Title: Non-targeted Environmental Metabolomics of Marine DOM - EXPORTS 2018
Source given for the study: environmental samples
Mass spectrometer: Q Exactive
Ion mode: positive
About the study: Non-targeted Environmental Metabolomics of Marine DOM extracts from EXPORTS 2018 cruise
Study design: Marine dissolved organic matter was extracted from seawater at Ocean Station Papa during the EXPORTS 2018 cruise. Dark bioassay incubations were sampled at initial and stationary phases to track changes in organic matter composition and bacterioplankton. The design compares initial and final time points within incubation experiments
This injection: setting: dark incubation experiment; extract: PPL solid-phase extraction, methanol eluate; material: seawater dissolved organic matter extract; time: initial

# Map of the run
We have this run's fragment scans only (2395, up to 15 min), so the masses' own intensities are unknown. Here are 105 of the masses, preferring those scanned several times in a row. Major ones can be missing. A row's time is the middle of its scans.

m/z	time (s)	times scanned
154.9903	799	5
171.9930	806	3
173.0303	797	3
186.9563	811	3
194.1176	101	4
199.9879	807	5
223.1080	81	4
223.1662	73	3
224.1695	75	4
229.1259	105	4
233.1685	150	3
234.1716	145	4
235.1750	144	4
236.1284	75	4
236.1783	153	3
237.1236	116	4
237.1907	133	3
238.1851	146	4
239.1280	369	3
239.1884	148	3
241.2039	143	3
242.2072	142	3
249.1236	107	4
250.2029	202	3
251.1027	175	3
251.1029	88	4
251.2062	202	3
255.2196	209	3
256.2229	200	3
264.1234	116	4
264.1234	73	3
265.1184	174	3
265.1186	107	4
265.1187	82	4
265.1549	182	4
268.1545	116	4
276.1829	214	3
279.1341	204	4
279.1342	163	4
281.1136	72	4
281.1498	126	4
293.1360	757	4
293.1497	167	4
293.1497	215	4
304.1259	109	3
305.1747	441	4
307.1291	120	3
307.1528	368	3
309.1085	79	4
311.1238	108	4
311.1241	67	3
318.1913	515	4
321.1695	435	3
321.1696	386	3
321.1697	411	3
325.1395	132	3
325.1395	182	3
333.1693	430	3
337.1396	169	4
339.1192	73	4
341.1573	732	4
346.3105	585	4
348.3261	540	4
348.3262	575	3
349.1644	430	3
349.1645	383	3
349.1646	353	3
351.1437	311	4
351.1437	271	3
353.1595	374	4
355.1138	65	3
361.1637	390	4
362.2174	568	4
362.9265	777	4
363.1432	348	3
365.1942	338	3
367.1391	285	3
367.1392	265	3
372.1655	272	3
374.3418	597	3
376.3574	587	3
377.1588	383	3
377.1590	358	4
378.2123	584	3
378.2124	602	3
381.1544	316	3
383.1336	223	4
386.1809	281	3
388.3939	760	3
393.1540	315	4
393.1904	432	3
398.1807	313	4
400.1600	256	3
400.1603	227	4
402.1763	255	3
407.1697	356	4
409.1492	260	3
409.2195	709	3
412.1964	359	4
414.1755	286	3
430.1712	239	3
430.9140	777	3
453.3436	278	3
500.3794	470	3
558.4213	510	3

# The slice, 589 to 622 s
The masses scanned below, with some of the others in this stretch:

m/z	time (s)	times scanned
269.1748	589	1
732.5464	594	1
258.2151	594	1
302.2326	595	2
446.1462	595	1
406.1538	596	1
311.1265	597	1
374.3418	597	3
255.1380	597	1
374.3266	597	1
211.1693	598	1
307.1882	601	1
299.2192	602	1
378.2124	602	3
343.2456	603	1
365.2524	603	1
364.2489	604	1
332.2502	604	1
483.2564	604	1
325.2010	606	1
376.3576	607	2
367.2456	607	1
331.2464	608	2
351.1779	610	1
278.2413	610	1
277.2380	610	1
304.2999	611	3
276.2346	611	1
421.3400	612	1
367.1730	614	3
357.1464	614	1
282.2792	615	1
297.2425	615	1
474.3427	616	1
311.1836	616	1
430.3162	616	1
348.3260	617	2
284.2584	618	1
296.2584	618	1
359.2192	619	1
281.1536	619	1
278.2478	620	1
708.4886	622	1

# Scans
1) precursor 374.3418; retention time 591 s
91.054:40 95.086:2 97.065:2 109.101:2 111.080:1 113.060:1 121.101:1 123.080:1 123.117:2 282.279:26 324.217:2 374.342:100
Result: C25H44NO+; most likely C25H44NO as [M]+. No structure assigned. Estimated probability 0.88.
Annotated peaks: 91.054: C7H7+; 95.086: C7H11+; 97.065: C6H9O+; 123.117: C9H15+; 282.279: C18H36NO+; 374.342: C25H44NO+ precursor
Possible structures for C25H44NO [M]+ (probability): benzyl-hexadecanoyl-dimethylazanium, CCCCCCCCCCCCCCCC(=O)[N+](C)(C)Cc1ccccc1, p=0.26; CCCCCCCCCCC(=O)CCCCC[N+](C)(C)Cc1ccccc1 (in silico), p=0.06; other, p=0.68

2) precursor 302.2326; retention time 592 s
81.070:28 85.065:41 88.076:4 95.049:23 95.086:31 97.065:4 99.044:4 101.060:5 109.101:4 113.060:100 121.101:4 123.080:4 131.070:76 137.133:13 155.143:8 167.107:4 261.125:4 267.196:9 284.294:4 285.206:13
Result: Composition C16H32NO4+; not identified further. Estimated probability 1.00.
Annotated peaks: 81.070: C6H9+; 85.065: C5H9O+; 95.049: C6H7O+; 95.086: C7H11+; 97.065: C6H9O+; 99.044: C5H7O2+; 101.060: C5H9O2+; 113.060: C6H9O2+; 131.070: C6H11O3+; 137.133: C10H17+; 155.143: C10H19O+; 267.196: C16H27O3+; 285.206: C16H29O4+

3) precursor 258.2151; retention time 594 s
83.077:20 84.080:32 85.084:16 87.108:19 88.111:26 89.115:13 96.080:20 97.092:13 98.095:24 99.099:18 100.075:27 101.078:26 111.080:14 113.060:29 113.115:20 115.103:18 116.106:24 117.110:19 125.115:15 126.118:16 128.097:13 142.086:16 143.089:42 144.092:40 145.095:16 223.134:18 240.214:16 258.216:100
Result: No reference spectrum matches. No confident formula.

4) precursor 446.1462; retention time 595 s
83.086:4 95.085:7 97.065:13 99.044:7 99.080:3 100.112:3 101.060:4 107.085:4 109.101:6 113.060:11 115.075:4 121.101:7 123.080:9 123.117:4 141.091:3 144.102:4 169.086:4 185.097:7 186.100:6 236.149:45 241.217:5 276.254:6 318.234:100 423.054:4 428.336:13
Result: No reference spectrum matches. No confident formula. Small ions: 121.101 C9H13+, 113.060 C6H9O2+, 109.101 C8H13+, 99.044 C5H7O2+, 97.065 C6H9O+, 95.085 C7H11+.

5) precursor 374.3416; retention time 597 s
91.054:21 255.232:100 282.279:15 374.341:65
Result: Composition C25H44NO+; not identified further.

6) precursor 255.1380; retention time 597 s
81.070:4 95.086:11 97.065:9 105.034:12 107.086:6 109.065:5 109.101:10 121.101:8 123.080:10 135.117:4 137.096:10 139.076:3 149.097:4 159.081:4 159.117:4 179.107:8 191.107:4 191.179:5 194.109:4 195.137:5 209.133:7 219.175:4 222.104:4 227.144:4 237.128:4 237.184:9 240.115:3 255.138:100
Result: Composition C17H19O2+; not identified further. Estimated probability 0.99.
Annotated peaks: 81.070: C6H9+; 95.086: C7H11+; 97.065: C6H9O+; 105.034: C7H5O+; 107.086: C8H11+; 109.065: C7H9O+; 109.101: C8H13+; 121.101: C9H13+; 135.117: C10H15+; 137.096: C9H13O+; 139.076: C8H11O2+; 149.097: C10H13O+; 159.081: C11H11O+; 159.117: C12H15+; 179.107: C11H15O2+; 191.107: C12H15O2+; 194.109: C15H14+•; 209.133: C16H17+; 222.104: C16H14O+•; 227.144: C16H19O+; 237.128: C17H17O+; 240.115: C16H16O2+•; 255.138: C17H19O2+ precursor

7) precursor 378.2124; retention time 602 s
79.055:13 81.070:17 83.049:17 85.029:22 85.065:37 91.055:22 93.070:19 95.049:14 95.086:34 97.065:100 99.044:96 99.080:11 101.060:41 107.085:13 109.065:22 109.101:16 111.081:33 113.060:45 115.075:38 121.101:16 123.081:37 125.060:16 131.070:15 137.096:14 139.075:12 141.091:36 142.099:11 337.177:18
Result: Composition C17H32NO8+; not identified further. Estimated probability 0.95.
Annotated peaks: 79.055: C6H7+; 81.070: C6H9+; 83.049: C5H7O+; 85.029: C4H5O2+; 85.065: C5H9O+; 91.055: C7H7+; 93.070: C7H9+; 95.049: C6H7O+; 95.086: C7H11+; 97.065: C6H9O+; 99.044: C5H7O2+; 99.080: C6H11O+; 101.060: C5H9O2+; 107.085: C8H11+; 109.065: C7H9O+; 109.101: C8H13+; 111.081: C7H11O+; 113.060: C6H9O2+; 115.075: C6H11O2+; 121.101: C9H13+; 125.060: C7H9O2+; 131.070: C6H11O3+; 137.096: C9H13O+; 139.075: C8H11O2+; 141.091: C8H13O2+
Possible structures for C17H28O8 [M+NH4]+ (probability): C(OCC(COCC1CO1)(COCC1CO1)COCC1CO1)C1CO1, p=0.25; other, p=0.75

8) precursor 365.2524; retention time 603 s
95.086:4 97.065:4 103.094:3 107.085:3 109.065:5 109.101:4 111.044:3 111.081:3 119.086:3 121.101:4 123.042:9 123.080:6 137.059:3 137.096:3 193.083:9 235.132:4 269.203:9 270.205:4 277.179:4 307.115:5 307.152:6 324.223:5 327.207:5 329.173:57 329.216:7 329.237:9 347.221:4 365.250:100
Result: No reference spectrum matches. No confident formula. Small ions: 121.101 C9H13+, 119.086 C9H11+, 111.081 C7H11O+, 111.044 C6H7O2+, 109.101 C8H13+, 109.065 C7H9O+, 107.085 C8H11+, 97.065 C6H9O+, 95.086 C7H11+.

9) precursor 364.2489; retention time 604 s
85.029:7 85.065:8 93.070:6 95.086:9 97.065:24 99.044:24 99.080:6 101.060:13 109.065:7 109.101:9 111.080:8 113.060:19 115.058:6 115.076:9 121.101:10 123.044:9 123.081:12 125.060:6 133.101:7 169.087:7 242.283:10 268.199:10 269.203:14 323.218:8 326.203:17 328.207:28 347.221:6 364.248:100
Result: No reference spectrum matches. No confident formula. Small ions: 133.101 C10H13+, 125.060 C7H9O2+, 123.044 C7H7O2+, 121.101 C9H13+, 115.076 C6H11O2+, 113.060 C6H9O2+, 111.080 C7H11O+, 109.101 C8H13+, 109.065 C7H9O+, 101.060 C5H9O2+, 99.080 C6H11O+, 99.044 C5H7O2+, 97.065 C6H9O+, 95.086 C7H11+, 93.070 C7H9+, 85.065 C5H9O+, 85.029 C4H5O2+.

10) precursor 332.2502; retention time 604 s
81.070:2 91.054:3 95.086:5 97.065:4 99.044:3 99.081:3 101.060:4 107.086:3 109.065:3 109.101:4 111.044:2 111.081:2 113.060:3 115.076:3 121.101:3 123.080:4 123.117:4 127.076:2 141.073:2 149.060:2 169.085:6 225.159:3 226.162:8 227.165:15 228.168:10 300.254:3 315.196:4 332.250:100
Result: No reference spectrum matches. No confident formula. Small ions: 123.117 C9H15+, 121.101 C9H13+, 115.076 C6H11O2+, 113.060 C6H9O2+, 111.081 C7H11O+, 111.044 C6H7O2+, 109.101 C8H13+, 109.065 C7H9O+, 107.086 C8H11+, 101.060 C5H9O2+, 99.081 C6H11O+, 99.044 C5H7O2+, 97.065 C6H9O+, 95.086 C7H11+, 91.054 C7H7+, 81.070 C6H9+.

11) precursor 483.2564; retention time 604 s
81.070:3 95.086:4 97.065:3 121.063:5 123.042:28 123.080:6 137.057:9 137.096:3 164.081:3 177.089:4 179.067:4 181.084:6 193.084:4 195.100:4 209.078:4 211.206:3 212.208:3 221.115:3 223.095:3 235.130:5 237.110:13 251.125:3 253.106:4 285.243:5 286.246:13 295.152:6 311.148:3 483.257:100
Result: C23H40NaO9+; most likely C23H40O9 as [M+Na]+. No structure assigned. Estimated probability 0.96.
Annotated peaks: 81.070: C6H9+; 95.086: C7H11+; 97.065: C6H9O+; 121.063: C6H10NaO+; 123.042: C5H8NaO2+; 137.057: C6H10NaO2+; 137.096: C9H13O+; 177.089: C9H14NaO2+; 179.067: C8H12NaO3+; 181.084: C8H14NaO3+; 193.084: C9H14NaO3+; 195.100: C9H16NaO3+; 209.078: C9H14NaO4+; 211.206: C14H27O+; 221.115: C11H18NaO3+; 223.095: C10H16NaO4+; 235.130: C12H20NaO3+; 237.110: C11H18NaO4+; 251.125: C12H20NaO4+; 253.106: C11H18NaO5+; 285.243: C17H33O3+; 295.152: C14H24NaO5+; 311.148: C14H24NaO6+; 483.257: C23H40NaO9+ precursor

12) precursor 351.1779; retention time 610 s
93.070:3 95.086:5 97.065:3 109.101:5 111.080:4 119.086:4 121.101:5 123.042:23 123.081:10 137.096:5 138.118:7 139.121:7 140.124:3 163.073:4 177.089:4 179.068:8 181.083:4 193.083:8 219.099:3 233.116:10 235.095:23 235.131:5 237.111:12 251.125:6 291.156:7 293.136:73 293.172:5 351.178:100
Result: C17H28NaO6+; most likely C17H28O6 as [M+Na]+. No structure assigned. Estimated probability 0.83.
Annotated peaks: 93.070: C7H9+; 95.086: C7H11+; 97.065: C6H9O+; 109.101: C8H13+; 111.080: C7H11O+; 119.086: C9H11+; 121.101: C9H13+; 123.042: C5H8NaO2+; 137.096: C9H13O+; 163.073: C8H12NaO2+; 177.089: C9H14NaO2+; 179.068: C8H12NaO3+; 181.083: C8H14NaO3+; 193.083: C9H14NaO3+; 219.099: C11H16NaO3+; 233.116: C12H18NaO3+; 235.095: C11H16NaO4+; 235.131: C12H20NaO3+; 237.111: C11H18NaO4+; 251.125: C12H20NaO4+; 293.136: C14H22NaO5+; 293.172: C15H26NaO4+; 351.178: C17H28NaO6+ precursor

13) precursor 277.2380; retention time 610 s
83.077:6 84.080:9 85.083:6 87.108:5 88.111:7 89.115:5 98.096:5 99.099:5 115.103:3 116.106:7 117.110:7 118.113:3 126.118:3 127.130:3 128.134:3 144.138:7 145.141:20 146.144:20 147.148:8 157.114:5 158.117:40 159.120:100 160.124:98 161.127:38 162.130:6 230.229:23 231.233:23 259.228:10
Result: Best ion formula, uncertain: C15H33O4+. A better scan would help confirm this. Much of the strong signal is not assigned to this ion.

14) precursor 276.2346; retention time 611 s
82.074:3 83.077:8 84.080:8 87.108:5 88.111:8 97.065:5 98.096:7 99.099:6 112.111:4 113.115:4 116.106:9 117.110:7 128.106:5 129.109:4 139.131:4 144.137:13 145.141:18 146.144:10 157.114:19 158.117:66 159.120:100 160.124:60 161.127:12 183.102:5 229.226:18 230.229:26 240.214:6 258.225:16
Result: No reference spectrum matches. No confident formula. Losses from the precursor: H2O to 258.225, CH2O2 to 230.229.

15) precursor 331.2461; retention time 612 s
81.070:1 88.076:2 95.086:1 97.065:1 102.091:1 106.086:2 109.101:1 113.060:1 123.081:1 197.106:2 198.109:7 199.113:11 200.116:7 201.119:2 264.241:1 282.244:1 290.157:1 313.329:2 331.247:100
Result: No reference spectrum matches. No confident formula. Small ions: 109.101 C8H13+, 106.086 C4H12NO2+, 102.091 C5H12NO+, 97.065 C6H9O+, 95.086 C7H11+, 88.076 C4H10NO+.

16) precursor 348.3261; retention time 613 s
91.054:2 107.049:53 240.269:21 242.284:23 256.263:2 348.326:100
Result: Composition C23H42NO+; not identified further. Estimated probability 0.99.
Annotated peaks: 107.049: C7H7O+; 240.269: C16H34N+; 242.284: C16H36N+; 348.326: C23H42NO+ precursor

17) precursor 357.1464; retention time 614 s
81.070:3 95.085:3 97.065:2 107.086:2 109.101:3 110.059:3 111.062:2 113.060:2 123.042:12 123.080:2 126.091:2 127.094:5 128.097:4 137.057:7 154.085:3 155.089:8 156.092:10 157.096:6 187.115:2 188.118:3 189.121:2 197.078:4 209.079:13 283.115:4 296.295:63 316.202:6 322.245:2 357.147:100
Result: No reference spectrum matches. No confident formula. Small ions: 109.101 C8H13+, 95.085 C7H11+.

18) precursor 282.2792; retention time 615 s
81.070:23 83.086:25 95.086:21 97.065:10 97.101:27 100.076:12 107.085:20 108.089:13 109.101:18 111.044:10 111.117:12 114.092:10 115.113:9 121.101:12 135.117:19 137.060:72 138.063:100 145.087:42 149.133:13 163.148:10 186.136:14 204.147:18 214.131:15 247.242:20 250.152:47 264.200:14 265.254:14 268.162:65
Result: Composition C18H36NO+; not identified further. A better scan would help confirm this.

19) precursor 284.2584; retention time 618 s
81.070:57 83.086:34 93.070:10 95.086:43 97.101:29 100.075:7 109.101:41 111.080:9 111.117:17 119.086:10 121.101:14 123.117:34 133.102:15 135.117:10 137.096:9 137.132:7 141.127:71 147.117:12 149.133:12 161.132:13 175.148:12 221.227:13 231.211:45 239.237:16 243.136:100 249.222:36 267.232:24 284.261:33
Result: Composition C17H34NO2+; not identified further. Estimated probability 1.00.
Annotated peaks: 81.070: C6H9+; 83.086: C6H11+; 93.070: C7H9+; 95.086: C7H11+; 97.101: C7H13+; 100.075: C5H10NO+; 109.101: C8H13+; 111.080: C7H11O+; 111.117: C8H15+; 119.086: C9H11+; 121.101: C9H13+; 123.117: C9H15+; 133.102: C10H13+; 135.117: C10H15+; 137.096: C9H13O+; 137.132: C10H17+; 141.127: C9H17O+; 147.117: C11H15+; 149.133: C11H17+; 221.227: C16H29+; 231.211: C17H27+; 239.237: C16H31O+; 249.222: C17H29O+; 267.232: C17H31O2+; 284.261: C17H34NO2+ precursor

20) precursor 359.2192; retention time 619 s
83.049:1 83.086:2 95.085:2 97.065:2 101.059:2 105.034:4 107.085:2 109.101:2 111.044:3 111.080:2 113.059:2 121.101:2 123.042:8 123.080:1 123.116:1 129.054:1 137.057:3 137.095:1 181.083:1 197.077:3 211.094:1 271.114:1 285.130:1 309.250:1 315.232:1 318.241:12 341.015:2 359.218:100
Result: C20H32NaO4+; most likely C20H32O4 as [M+Na]+. No structure assigned. Estimated probability 0.89.
Annotated peaks: 83.049: C5H7O+; 83.086: C6H11+; 95.085: C7H11+; 97.065: C6H9O+; 101.059: C5H9O2+; 105.034: C7H5O+; 107.085: C8H11+; 109.101: C8H13+; 111.044: C6H7O2+; 111.080: C7H11O+; 113.059: C6H9O2+; 121.101: C9H13+; 123.042: C5H8NaO2+; 123.116: C9H15+; 129.054: C6H9O3+; 137.057: C6H10NaO2+; 181.083: C8H14NaO3+; 211.094: C9H16NaO4+; 359.218: C20H32NaO4+ precursor

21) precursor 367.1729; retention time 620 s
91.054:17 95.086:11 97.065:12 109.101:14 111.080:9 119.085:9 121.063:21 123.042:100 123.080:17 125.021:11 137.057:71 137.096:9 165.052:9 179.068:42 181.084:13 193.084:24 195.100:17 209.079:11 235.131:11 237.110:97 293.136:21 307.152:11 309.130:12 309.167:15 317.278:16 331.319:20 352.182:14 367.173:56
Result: Best ion formula, uncertain: C17H28NaO7+. Estimated probability 0.76.
Annotated peaks: 91.054: C7H7+; 95.086: C7H11+; 97.065: C6H9O+; 109.101: C8H13+; 111.080: C7H11O+; 119.085: C9H11+; 121.063: C6H10NaO+; 123.042: C5H8NaO2+; 125.021: C4H6NaO3+; 137.057: C6H10NaO2+; 137.096: C9H13O+; 165.052: C7H10NaO3+; 179.068: C8H12NaO3+; 181.084: C8H14NaO3+; 193.084: C9H14NaO3+; 195.100: C9H16NaO3+; 209.079: C9H14NaO4+; 235.131: C12H20NaO3+; 237.110: C11H18NaO4+; 293.136: C14H22NaO5+; 307.152: C15H24NaO5+; 309.130: C14H22NaO6+; 309.167: C15H26NaO5+; 367.173: C17H28NaO7+ precursor

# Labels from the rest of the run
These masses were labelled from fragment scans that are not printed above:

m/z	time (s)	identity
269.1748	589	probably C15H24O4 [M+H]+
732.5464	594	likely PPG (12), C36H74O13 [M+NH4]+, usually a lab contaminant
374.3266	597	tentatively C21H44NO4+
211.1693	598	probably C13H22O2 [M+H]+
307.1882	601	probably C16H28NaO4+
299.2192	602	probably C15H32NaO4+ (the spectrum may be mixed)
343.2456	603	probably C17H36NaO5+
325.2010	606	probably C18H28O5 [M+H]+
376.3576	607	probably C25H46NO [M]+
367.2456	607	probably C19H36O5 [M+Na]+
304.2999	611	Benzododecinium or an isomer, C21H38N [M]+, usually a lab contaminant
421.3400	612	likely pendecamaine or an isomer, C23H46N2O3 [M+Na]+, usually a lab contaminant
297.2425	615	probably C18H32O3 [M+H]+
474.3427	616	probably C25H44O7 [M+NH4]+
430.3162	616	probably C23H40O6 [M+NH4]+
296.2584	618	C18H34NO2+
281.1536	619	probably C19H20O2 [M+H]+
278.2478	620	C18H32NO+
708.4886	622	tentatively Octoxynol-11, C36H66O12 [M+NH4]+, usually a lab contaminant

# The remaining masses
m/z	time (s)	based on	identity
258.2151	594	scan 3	unlabelled
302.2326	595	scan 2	C16H32NO4+
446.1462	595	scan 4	unlabelled
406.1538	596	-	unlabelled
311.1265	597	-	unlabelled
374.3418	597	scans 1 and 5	probably C25H44NO [M]+
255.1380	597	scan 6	C17H19O2+
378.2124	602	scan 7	C17H32NO8+
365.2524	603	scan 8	unlabelled
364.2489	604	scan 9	unlabelled
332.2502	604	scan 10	unlabelled
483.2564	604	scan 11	probably C23H40O9 [M+Na]+
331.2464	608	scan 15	unlabelled
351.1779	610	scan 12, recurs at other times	probably C17H28O6 [M+Na]+ (perhaps background, or a peak's tail)
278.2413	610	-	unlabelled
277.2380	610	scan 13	tentatively C15H33O4+ (the spectrum may be mixed)
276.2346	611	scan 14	unlabelled
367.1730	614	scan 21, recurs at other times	tentatively C17H28NaO7+ (perhaps background, or a peak's tail)
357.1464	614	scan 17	unlabelled
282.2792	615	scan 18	probably C18H36NO+
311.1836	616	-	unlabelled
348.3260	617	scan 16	C23H42NO+
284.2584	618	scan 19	C17H34NO2+
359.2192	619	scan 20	probably C20H32O4 [M+Na]+